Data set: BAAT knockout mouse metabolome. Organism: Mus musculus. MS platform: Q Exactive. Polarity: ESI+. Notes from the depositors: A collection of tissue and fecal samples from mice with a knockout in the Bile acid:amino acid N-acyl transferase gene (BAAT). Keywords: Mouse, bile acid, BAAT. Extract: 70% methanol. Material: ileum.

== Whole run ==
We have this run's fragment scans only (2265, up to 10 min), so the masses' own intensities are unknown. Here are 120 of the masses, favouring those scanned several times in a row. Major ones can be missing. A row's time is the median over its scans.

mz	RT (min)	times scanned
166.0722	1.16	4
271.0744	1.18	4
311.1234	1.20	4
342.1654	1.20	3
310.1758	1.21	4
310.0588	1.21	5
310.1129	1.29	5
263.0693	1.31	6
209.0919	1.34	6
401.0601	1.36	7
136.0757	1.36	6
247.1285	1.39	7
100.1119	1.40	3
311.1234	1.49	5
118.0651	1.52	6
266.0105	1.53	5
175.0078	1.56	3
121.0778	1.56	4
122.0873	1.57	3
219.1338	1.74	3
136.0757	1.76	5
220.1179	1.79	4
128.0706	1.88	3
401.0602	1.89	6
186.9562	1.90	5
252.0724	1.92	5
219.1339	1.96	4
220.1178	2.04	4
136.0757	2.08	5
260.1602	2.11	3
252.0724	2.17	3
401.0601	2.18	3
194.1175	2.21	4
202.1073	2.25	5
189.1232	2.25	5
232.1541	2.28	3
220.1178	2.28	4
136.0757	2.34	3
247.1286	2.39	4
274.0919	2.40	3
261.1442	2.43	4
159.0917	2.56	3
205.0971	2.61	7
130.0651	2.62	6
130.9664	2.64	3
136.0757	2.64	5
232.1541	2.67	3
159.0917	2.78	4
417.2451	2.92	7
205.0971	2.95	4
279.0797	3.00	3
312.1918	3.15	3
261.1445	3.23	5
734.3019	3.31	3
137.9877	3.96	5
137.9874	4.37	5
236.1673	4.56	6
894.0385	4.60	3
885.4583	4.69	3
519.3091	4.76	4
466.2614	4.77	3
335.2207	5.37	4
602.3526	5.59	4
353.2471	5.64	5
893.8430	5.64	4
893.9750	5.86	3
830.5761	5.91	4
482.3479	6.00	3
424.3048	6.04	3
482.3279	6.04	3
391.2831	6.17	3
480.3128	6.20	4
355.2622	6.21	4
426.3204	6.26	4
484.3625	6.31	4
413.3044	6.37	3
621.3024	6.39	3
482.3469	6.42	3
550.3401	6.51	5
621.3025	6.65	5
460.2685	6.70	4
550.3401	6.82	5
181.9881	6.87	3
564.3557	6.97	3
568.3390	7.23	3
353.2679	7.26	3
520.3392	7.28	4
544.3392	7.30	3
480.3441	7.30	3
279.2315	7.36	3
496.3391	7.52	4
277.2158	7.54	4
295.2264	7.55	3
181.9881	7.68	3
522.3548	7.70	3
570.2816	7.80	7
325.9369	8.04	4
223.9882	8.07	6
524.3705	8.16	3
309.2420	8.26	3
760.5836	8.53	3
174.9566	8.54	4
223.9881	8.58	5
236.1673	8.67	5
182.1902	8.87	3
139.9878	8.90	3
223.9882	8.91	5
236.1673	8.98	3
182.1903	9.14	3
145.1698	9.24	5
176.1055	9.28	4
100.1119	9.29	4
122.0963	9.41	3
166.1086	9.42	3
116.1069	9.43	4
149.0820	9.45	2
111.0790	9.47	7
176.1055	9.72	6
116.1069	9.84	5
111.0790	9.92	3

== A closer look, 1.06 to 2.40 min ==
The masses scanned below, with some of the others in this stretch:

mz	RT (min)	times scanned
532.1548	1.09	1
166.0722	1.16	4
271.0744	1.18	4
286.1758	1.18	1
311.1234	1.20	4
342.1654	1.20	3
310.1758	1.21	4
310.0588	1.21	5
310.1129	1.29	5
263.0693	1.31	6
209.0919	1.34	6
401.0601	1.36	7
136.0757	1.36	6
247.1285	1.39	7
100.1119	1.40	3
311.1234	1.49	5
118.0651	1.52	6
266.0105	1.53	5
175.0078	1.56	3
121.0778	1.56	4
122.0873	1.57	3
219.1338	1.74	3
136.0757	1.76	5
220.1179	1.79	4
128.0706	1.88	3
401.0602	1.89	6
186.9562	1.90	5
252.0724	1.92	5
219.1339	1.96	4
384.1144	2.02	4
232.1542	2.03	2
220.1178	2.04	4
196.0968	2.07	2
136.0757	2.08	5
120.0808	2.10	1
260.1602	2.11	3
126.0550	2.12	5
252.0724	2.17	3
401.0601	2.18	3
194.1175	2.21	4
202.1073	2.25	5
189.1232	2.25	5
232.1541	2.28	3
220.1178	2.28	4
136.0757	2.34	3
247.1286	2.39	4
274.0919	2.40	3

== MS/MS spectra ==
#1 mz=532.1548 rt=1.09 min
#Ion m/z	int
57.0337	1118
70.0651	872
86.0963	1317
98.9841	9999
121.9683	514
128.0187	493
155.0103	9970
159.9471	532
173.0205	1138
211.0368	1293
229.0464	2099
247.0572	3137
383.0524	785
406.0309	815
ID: By mass alone: 86.0963 C5H12N+, 70.0651 C4H8N+, 57.0337 C3H5O+. Ranked ion formulas (unconfirmed): C15H36NO15P2+, score 0.33. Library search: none.

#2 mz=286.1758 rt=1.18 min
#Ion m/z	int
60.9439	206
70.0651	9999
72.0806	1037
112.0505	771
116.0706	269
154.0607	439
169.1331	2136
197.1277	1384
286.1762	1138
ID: [M+H]+ of C13H23N3O4; a weak lead is Pro-Val-Ala, CC(NC(=O)C(NC(=O)C1CCCN1)C(C)C)C(=O)O or something close to it. (p = 0.68).
Peak formulas, by exact mass:
- 286.1762 C13H24N3O4+ precursor
- 197.1277 C10H17N2O2+ (C3H7NO2 lost)
- 169.1331 C9H17N2O+
- 154.0607 C6H8N3O2+
- 112.0505 C4H6N3O+
- 72.0806 C4H10N+
- 70.0651 C4H8N+

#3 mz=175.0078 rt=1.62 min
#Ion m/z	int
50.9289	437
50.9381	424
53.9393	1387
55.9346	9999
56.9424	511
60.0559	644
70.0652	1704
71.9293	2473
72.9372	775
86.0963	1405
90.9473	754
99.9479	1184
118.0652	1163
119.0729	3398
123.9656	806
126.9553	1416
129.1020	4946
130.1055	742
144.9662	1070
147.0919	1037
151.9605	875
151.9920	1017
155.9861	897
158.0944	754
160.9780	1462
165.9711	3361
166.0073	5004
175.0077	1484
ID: Likely iron adduct ion: FeC8H9N+. (p = 0.96)

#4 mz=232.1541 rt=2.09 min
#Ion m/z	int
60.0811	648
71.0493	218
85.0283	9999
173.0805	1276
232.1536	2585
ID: [M+H]+ of CAR 4:0, C11H21NO4 (rule-based lipid annotation).
Peak formulas, by exact mass:
- 232.1536 C11H22NO4+ precursor
- 173.0805 C8H13O4+ (C3H9N lost)
- 85.0283 C4H5O2+
- 60.0811 C3H10N+

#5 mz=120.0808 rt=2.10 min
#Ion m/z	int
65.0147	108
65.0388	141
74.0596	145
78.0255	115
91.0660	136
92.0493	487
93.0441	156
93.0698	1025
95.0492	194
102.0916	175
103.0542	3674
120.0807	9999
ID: The ion is C8H10N+. (p = 1.00).
Peak formulas, by exact mass:
- 120.0807 C8H10N+ precursor
- 103.0542 C8H7+ (NH3 lost)
- 93.0698 C7H9+ (HCN lost)
- 92.0493 C6H6N+ (C2H4 lost)

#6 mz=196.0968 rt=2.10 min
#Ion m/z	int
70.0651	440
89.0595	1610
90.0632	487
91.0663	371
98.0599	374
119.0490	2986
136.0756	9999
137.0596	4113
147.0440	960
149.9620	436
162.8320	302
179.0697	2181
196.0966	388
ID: Neutral formula C10H13NO3 ([M+H]+); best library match Tyrosine methyl ester, SMILES COC(=O)C(N)Cc1ccc(O)cc1. Compound class: Organic acids and derivatives > Carboxylic acids and derivatives.
Peak formulas, by exact mass:
- 196.0966 C10H14NO3+ precursor
- 179.0697 C10H11O3+ (NH3 lost)
- 147.0440 C9H7O2+
- 137.0596 C8H9O2+ (C2H5NO lost)
- 136.0756 C8H10NO+ tyrosine immonium
- 119.0490 C8H7O+ (C2H7NO2 lost)

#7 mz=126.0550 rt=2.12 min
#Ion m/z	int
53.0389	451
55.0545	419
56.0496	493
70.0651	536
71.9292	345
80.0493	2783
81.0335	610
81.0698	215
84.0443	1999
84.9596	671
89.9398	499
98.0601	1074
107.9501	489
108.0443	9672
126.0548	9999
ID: C6H8NO2+; most likely C6H7NO2 as [M+H]+. No structure assigned. (p = 0.93).
Structure candidates for C6H7NO2 [M+H]+, most likely first:
- 4-Aminocatechol, Nc1ccc(O)c(O)c1: 0.13
- 3-aminobenzene-1,2-diol, Nc1cccc(O)c1O: 0.03
- 4-aminobenzene-1,3-diol, Nc1ccc(O)cc1O: 0.03
- not listed: 0.81
Peak formulas, by exact mass:
- 126.0548 C6H8NO2+ precursor
- 108.0443 C6H6NO+ (H2O lost)
- 98.0601 C5H8NO+ (CO lost)
- 84.0443 C4H6NO+ (C2H2O lost)
- 81.0335 C5H5O+ (CH3NO lost)
- 80.0493 C5H6N+ (CH2O2 lost)
- 70.0651 C4H8N+ (C2O2 lost)
- 56.0496 C3H6N+ (C3H2O2 lost)
- 55.0545 C4H7+ (C2HNO2 lost)
- 53.0389 C4H5+ (C2H3NO2 lost)

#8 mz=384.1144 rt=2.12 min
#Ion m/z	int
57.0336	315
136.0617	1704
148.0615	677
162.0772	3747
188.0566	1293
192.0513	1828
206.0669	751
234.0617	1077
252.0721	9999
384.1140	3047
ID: S-N6-succinyladenosine, C14H17N5O8, [M+H]+, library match (level 2). SMILES O=C(O)CC(Nc1ncnc2c1ncn2C1OC(CO)C(O)C1O)C(=O)O. (Purine nucleosides).
Peak formulas, by exact mass:
- 384.1140 C14H18N5O8+ precursor
- 252.0721 C9H10N5O4+ (*n1cnc2c(NC(CC(=O)O)C(=O)O)ncnc21)
- 234.0617 C9H8N5O3+
- 206.0669 C8H8N5O2+
- 192.0513 C7H6N5O2+
- 188.0566 C8H6N5O+
- 162.0772 C7H8N5+
- 148.0615 C6H6N5+
- 136.0617 C5H6N5+ protonated adenine

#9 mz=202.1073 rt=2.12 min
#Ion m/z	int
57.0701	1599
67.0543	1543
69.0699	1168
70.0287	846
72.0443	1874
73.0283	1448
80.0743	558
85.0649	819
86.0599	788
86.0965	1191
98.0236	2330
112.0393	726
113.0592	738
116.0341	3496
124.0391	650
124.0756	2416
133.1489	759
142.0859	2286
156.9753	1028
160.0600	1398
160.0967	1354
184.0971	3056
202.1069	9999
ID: The ion is C9H16NO4+. (p = 1.00). Likely class: Organooxygen compounds.
Peak formulas, by exact mass:
- 202.1069 C9H16NO4+ precursor
- 184.0971 C9H14NO3+ (H2O lost)
- 160.0967 C7H14NO3+ (C2H2O lost)
- 160.0600 C6H10NO4+ (C3H6 lost)
- 142.0859 C7H12NO2+ (C2H4O2 lost)
- 124.0756 C7H10NO+ (C2H6O3 lost)
- 124.0391 C6H6NO2+
- 116.0341 C4H6NO3+ (C5H10O lost)
- 113.0592 C6H9O2+ (C3H7NO2 lost)
- 112.0393 C5H6NO2+ (C4H10O2 lost)
- 98.0236 C4H4NO2+
- 86.0965 C5H12N+
- 86.0599 C4H8NO+
- 85.0649 C5H9O+
- 73.0283 C3H5O2+
- 72.0443 C3H6NO+
- 70.0287 C3H4NO+
- 69.0699 C5H9+
- 67.0543 C5H7+
- 57.0701 C4H9+

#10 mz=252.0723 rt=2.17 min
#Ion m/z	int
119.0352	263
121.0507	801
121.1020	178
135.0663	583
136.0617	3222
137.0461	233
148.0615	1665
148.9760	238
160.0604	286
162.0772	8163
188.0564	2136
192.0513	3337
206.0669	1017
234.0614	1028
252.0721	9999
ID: The ion is C9H10N5O4+. (p = 1.00). Likely class: Carboxylic acids and derivatives.
Peak formulas, by exact mass:
- 252.0721 C9H10N5O4+ precursor
- 234.0614 C9H8N5O3+ (H2O lost)
- 206.0669 C8H8N5O2+ (CH2O2 lost)
- 192.0513 C7H6N5O2+ (C2H4O2 lost)
- 188.0564 C8H6N5O+ (CH2O2 + H2O lost)
- 162.0772 C7H8N5+ (C2H2O4 lost)
- 148.0615 C6H6N5+
- 136.0617 C5H6N5+
- 135.0663 C6H7N4+
- 121.0507 C5H5N4+

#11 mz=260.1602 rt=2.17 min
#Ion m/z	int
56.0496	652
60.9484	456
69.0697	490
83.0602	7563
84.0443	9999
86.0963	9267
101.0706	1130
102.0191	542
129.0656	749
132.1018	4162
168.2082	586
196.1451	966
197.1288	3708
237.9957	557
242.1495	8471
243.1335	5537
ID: C11H22N3O4+; most likely C11H21N3O4 as [M+H]+. No structure assigned. (p = 0.97).
Structure candidates for C11H21N3O4 [M+H]+, most likely first:
- Gln-Ile, CCC(C)C(NC(=O)C(N)CCC(N)=O)C(=O)O: 0.10
- Gln-Leu, CC(C)CC(NC(=O)C(N)CCC(N)=O)C(=O)O: 0.06
- not listed: 0.84
Peak formulas, by exact mass:
- 243.1335 C11H19N2O4+ (NH3 lost)
- 242.1495 C11H20N3O3+ (H2O lost)
- 197.1288 C10H17N2O2+ (CH5NO2 lost)
- 196.1451 C10H18N3O+ (CH2O2 + H2O lost)
- 132.1018 C6H14NO2+
- 129.0656 C5H9N2O2+
- 102.0191 C3H4NO3+
- 101.0706 C4H9N2O+
- 86.0963 C5H12N+
- 84.0443 C4H6NO+
- 83.0602 C4H7N2+
- 69.0697 C5H9+
- 56.0496 C3H6N+

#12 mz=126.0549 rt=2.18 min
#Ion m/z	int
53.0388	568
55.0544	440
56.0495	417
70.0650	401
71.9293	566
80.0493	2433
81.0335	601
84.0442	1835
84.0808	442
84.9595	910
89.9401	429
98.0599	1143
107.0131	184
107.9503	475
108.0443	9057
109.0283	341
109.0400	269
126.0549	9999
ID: C6H8NO2+; most likely C6H7NO2 as [M+H]+. No structure assigned. (p = 0.93).
Structure candidates for C6H7NO2 [M+H]+, most likely first:
- 4-Aminocatechol, Nc1ccc(O)c(O)c1: 0.13
- 3-aminobenzene-1,2-diol, Nc1cccc(O)c1O: 0.03
- 4-aminobenzene-1,3-diol, Nc1ccc(O)cc1O: 0.03
- not listed: 0.81
Peak formulas, by exact mass:
- 126.0549 C6H8NO2+ precursor
- 108.0443 C6H6NO+ (H2O lost)
- 98.0599 C5H8NO+ (CO lost)
- 84.0442 C4H6NO+ (C2H2O lost)
- 81.0335 C5H5O+ (CH3NO lost)
- 80.0493 C5H6N+ (CH2O2 lost)
- 70.0650 C4H8N+ (C2O2 lost)
- 56.0495 C3H6N+ (C3H2O2 lost)
- 55.0544 C4H7+ (C2HNO2 lost)
- 53.0388 C4H5+ (C2H3NO2 lost)

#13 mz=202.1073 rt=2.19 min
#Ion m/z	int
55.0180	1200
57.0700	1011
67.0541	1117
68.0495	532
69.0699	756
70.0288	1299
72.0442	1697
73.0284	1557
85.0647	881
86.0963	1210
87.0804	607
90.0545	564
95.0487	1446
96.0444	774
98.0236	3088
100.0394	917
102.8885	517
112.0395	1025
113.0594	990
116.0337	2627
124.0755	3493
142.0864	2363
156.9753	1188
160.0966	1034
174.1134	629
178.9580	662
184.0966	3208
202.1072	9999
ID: The ion is C9H16NO4+. (p = 1.00).
Peak formulas, by exact mass:
- 202.1072 C9H16NO4+ precursor
- 184.0966 C9H14NO3+ (H2O lost)
- 160.0966 C7H14NO3+ (C2H2O lost)
- 142.0864 C7H12NO2+ (C2H4O2 lost)
- 124.0755 C7H10NO+ (C2H6O3 lost)
- 116.0337 C4H6NO3+ (C5H10O lost)
- 113.0594 C6H9O2+ (C3H7NO2 lost)
- 112.0395 C5H6NO2+ (C4H10O2 lost)
- 100.0394 C4H6NO2+
- 98.0236 C4H4NO2+
- 96.0444 C5H6NO+
- 95.0487 C6H7O+
- 90.0545 C3H8NO2+
- 87.0804 C5H11O+
- 86.0963 C5H12N+
- 85.0647 C5H9O+
- 73.0284 C3H5O2+
- 72.0442 C3H6NO+
- 70.0288 C3H4NO+
- 69.0699 C5H9+
- 68.0495 C4H6N+
- 67.0541 C5H7+
- 57.0700 C4H9+
- 55.0180 C3H3O+

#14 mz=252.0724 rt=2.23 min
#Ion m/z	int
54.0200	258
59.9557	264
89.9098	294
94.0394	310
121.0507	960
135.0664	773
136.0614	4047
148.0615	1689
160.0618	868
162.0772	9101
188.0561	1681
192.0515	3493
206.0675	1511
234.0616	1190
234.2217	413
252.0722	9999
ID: The ion is C9H10N5O4+. (p = 1.00). Likely class: Carboxylic acids and derivatives.
Peak formulas, by exact mass:
- 252.0722 C9H10N5O4+ precursor
- 234.0616 C9H8N5O3+ (H2O lost)
- 206.0675 C8H8N5O2+ (CH2O2 lost)
- 192.0515 C7H6N5O2+ (C2H4O2 lost)
- 188.0561 C8H6N5O+ (CH2O2 + H2O lost)
- 162.0772 C7H8N5+ (C2H2O4 lost)
- 160.0618 C7H6N5+ (C2H4O4 lost)
- 148.0615 C6H6N5+
- 136.0614 C5H6N5+
- 135.0664 C6H7N4+
- 121.0507 C5H5N4+

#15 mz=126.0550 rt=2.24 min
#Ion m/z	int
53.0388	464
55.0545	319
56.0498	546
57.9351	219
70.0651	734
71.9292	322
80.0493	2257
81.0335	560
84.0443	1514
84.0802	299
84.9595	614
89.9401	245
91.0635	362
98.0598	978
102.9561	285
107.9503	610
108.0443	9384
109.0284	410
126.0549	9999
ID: C6H8NO2+; most likely C6H7NO2 as [M+H]+. No structure assigned. (p = 0.93).
Structure candidates for C6H7NO2 [M+H]+, most likely first:
- 4-Aminocatechol, Nc1ccc(O)c(O)c1: 0.13
- 3-aminobenzene-1,2-diol, Nc1cccc(O)c1O: 0.03
- 4-aminobenzene-1,3-diol, Nc1ccc(O)cc1O: 0.03
- not listed: 0.81
Peak formulas, by exact mass:
- 126.0549 C6H8NO2+ precursor
- 109.0284 C6H5O2+ (NH3 lost)
- 108.0443 C6H6NO+ (H2O lost)
- 98.0598 C5H8NO+ (CO lost)
- 84.0443 C4H6NO+ (C2H2O lost)
- 81.0335 C5H5O+ (CH3NO lost)
- 80.0493 C5H6N+ (CH2O2 lost)
- 70.0651 C4H8N+ (C2O2 lost)
- 56.0498 C3H6N+ (C3H2O2 lost)
- 53.0388 C4H5+ (C2H3NO2 lost)

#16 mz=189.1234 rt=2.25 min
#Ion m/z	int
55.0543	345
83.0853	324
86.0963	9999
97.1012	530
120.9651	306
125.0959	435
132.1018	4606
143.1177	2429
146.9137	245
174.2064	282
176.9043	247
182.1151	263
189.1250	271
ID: C8H17N2O3+; most likely C8H16N2O3 as [M+H]+. No structure assigned. (p = 0.96). Likely class: Carboxylic acids and derivatives.
Structure candidates for C8H16N2O3 [M+H]+, most likely first:
- Gly-Ile, CCC(C)C(NC(=O)CN)C(=O)O: 0.15
- Gly-Leu, CC(C)CC(NC(=O)CN)C(=O)O: 0.12
- not listed: 0.73
Peak formulas, by exact mass:
- 189.1250 C8H17N2O3+ precursor
- 143.1177 C7H15N2O+ (CH2O2 lost)
- 132.1018 C6H14NO2+ (C2H3NO lost)
- 97.1012 C7H13+ (CH4N2O3 lost)
- 86.0963 C5H12N+

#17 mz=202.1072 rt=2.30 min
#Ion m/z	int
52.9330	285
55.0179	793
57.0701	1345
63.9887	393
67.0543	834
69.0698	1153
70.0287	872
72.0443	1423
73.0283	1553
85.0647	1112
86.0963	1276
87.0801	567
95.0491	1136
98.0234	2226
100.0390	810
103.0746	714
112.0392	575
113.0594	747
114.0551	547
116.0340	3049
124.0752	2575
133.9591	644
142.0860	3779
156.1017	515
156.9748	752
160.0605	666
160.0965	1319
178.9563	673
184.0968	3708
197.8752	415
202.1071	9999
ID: The ion is C9H16NO4+. (p = 1.00). Likely class: Organooxygen compounds.
Peak formulas, by exact mass:
- 202.1071 C9H16NO4+ precursor
- 184.0968 C9H14NO3+ (H2O lost)
- 160.0965 C7H14NO3+ (C2H2O lost)
- 160.0605 C6H10NO4+ (C3H6 lost)
- 156.1017 C8H14NO2+ (CH2O2 lost)
- 142.0860 C7H12NO2+ (C2H4O2 lost)
- 124.0752 C7H10NO+ (C2H6O3 lost)
- 116.0340 C4H6NO3+ (C5H10O lost)
- 114.0551 C5H8NO2+ (C4H8O2 lost)
- 113.0594 C6H9O2+ (C3H7NO2 lost)
- 112.0392 C5H6NO2+ (C4H10O2 lost)
- 103.0746 C5H11O2+ (C4H5NO2 lost)
- 100.0390 C4H6NO2+
- 98.0234 C4H4NO2+
- 95.0491 C6H7O+
- 87.0801 C5H11O+
- 86.0963 C5H12N+
- 85.0647 C5H9O+
- 73.0283 C3H5O2+
- 72.0443 C3H6NO+
- 70.0287 C3H4NO+
- 69.0698 C5H9+
- 67.0543 C5H7+
- 57.0701 C4H9+
- 55.0179 C3H3O+

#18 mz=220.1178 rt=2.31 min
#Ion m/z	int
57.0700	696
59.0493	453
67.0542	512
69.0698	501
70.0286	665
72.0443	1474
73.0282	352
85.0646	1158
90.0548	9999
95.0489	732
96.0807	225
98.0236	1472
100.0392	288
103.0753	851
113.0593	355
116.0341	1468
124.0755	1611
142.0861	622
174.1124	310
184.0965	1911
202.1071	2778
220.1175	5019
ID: pantothenic acid, C9H17NO5, [M+H]+, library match (level 2). SMILES CC(C)(CO)C(O)C(=O)NCCC(=O)O.
Peak formulas, by exact mass:
- 220.1175 C9H18NO5+ precursor
- 202.1071 C9H16NO4+ (H2O lost)
- 184.0965 C9H14NO3+ (2 H2O lost)
- 174.1124 C8H16NO3+ (CH2O2 lost)
- 142.0861 C7H12NO2+ (C2H6O3 lost)
- 124.0755 C7H10NO+
- 116.0341 C4H6NO3+ (*C(=O)NCCC(=O)O)
- 113.0593 C6H9O2+
- 103.0753 C5H11O2+ (*C(O)C(C)(C)CO)
- 100.0392 C4H6NO2+
- 98.0236 C4H4NO2+
- 96.0807 C6H10N+
- 95.0489 C6H7O+
- 90.0548 C3H8NO2+
- 85.0646 C5H9O+
- 73.0282 C3H5O2+
- 72.0443 C3H6NO+
- 70.0286 C3H4NO+
- 69.0698 C5H9+
- 67.0542 C5H7+
- 59.0493 C3H7O+
- 57.0700 C4H9+

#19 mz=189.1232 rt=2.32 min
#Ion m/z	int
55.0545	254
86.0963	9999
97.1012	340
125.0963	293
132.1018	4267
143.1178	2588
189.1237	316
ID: C8H17N2O3+; most likely C8H16N2O3 as [M+H]+. No structure assigned. (p = 0.97).
Structure candidates for C8H16N2O3 [M+H]+, most likely first:
- Gly-Ile, CCC(C)C(NC(=O)CN)C(=O)O: 0.15
- Gly-Leu, CC(C)CC(NC(=O)CN)C(=O)O: 0.12
- not listed: 0.73
Peak formulas, by exact mass:
- 189.1237 C8H17N2O3+ precursor
- 143.1178 C7H15N2O+ (CH2O2 lost)
- 132.1018 C6H14NO2+ (C2H3NO lost)
- 86.0963 C5H12N+

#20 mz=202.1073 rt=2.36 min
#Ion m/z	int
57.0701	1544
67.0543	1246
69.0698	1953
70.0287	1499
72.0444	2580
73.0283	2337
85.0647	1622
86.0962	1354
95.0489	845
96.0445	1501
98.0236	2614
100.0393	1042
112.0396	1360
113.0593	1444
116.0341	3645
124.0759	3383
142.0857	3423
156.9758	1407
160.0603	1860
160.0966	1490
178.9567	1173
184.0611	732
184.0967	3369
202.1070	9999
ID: Appears at about the same time as scan 18, and the two masses fit one molecule, C9H17NO5, as [M+H]+ there and [M+H-H2O]+ here. The ion is then C9H16NO4+.
Peak formulas, by exact mass:
- 202.1070 C9H16NO4+ precursor
- 184.0967 C9H14NO3+ (H2O lost)
- 160.0966 C7H14NO3+ (C2H2O lost)
- 160.0603 C6H10NO4+ (C3H6 lost)
- 142.0857 C7H12NO2+ (C2H4O2 lost)
- 124.0759 C7H10NO+ (C2H6O3 lost)
- 116.0341 C4H6NO3+ (C5H10O lost)
- 113.0593 C6H9O2+ (C3H7NO2 lost)
- 112.0396 C5H6NO2+ (C4H10O2 lost)
- 100.0393 C4H6NO2+
- 98.0236 C4H4NO2+
- 96.0445 C5H6NO+
- 95.0489 C6H7O+
- 86.0962 C5H12N+
- 85.0647 C5H9O+
- 73.0283 C3H5O2+
- 72.0444 C3H6NO+
- 70.0287 C3H4NO+
- 69.0698 C5H9+
- 67.0543 C5H7+
- 57.0701 C4H9+

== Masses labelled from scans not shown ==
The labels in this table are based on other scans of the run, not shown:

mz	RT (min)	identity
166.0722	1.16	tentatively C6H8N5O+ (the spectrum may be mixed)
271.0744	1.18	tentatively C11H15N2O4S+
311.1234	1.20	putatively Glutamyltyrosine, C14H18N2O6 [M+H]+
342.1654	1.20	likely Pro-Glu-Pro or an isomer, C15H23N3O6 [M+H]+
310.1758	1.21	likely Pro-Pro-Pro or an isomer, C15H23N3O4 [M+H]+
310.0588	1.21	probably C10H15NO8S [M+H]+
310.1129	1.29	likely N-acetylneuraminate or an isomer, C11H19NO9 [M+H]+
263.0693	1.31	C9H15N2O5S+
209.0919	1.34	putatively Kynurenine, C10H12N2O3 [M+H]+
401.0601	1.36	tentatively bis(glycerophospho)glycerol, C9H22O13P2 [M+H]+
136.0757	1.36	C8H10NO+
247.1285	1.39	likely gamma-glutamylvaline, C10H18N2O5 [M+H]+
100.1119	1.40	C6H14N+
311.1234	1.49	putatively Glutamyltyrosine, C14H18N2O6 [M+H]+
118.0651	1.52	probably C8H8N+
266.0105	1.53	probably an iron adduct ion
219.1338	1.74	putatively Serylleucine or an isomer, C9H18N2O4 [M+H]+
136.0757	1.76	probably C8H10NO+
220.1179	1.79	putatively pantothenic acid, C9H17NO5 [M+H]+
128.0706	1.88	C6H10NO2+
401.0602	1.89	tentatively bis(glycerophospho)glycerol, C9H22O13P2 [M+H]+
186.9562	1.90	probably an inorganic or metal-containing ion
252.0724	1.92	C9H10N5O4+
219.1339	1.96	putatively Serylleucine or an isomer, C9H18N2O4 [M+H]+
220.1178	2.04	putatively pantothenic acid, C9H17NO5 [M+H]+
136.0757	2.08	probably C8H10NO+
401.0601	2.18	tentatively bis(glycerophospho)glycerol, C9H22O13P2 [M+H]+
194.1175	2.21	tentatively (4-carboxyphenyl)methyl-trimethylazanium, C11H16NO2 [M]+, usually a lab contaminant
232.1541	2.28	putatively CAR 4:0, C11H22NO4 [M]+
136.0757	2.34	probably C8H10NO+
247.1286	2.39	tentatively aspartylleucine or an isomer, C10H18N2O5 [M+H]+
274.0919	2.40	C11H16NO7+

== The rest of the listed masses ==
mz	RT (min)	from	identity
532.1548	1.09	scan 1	no label
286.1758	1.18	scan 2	tentatively Pro-Val-Ala or an isomer, C13H23N3O4 [M+H]+
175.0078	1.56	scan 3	probably an iron adduct ion
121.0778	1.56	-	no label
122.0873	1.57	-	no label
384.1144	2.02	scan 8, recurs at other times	putatively S-N6-succinyladenosine, C14H17N5O8 [M+H]+ (perhaps background, or a peak's tail)
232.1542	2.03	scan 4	CAR 4:0, C11H21NO4 [M+H]+
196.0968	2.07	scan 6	putatively Tyrosine methyl ester, C10H13NO3 [M+H]+
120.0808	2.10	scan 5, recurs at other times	C8H10N+ (perhaps background, or a peak's tail)
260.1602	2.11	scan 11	probably C11H21N3O4 [M+H]+
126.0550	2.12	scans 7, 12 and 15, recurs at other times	probably C6H7NO2 [M+H]+ (perhaps background, or a peak's tail)
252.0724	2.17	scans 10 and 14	C9H10N5O4+
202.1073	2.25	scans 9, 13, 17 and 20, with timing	probably [M+H-H2O]+ of the molecule that gives 220.1178 (putatively pantothenic acid)
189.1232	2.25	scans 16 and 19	probably C8H16N2O3 [M+H]+
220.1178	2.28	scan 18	putatively pantothenic acid, C9H17NO5 [M+H]+

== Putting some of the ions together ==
- At 2.28 min, 2 masses probably come from one molecule, putatively pantothenic acid (C9H17NO5): 220.1178 [M+H]+ and 202.1073 [M+H-H2O]+.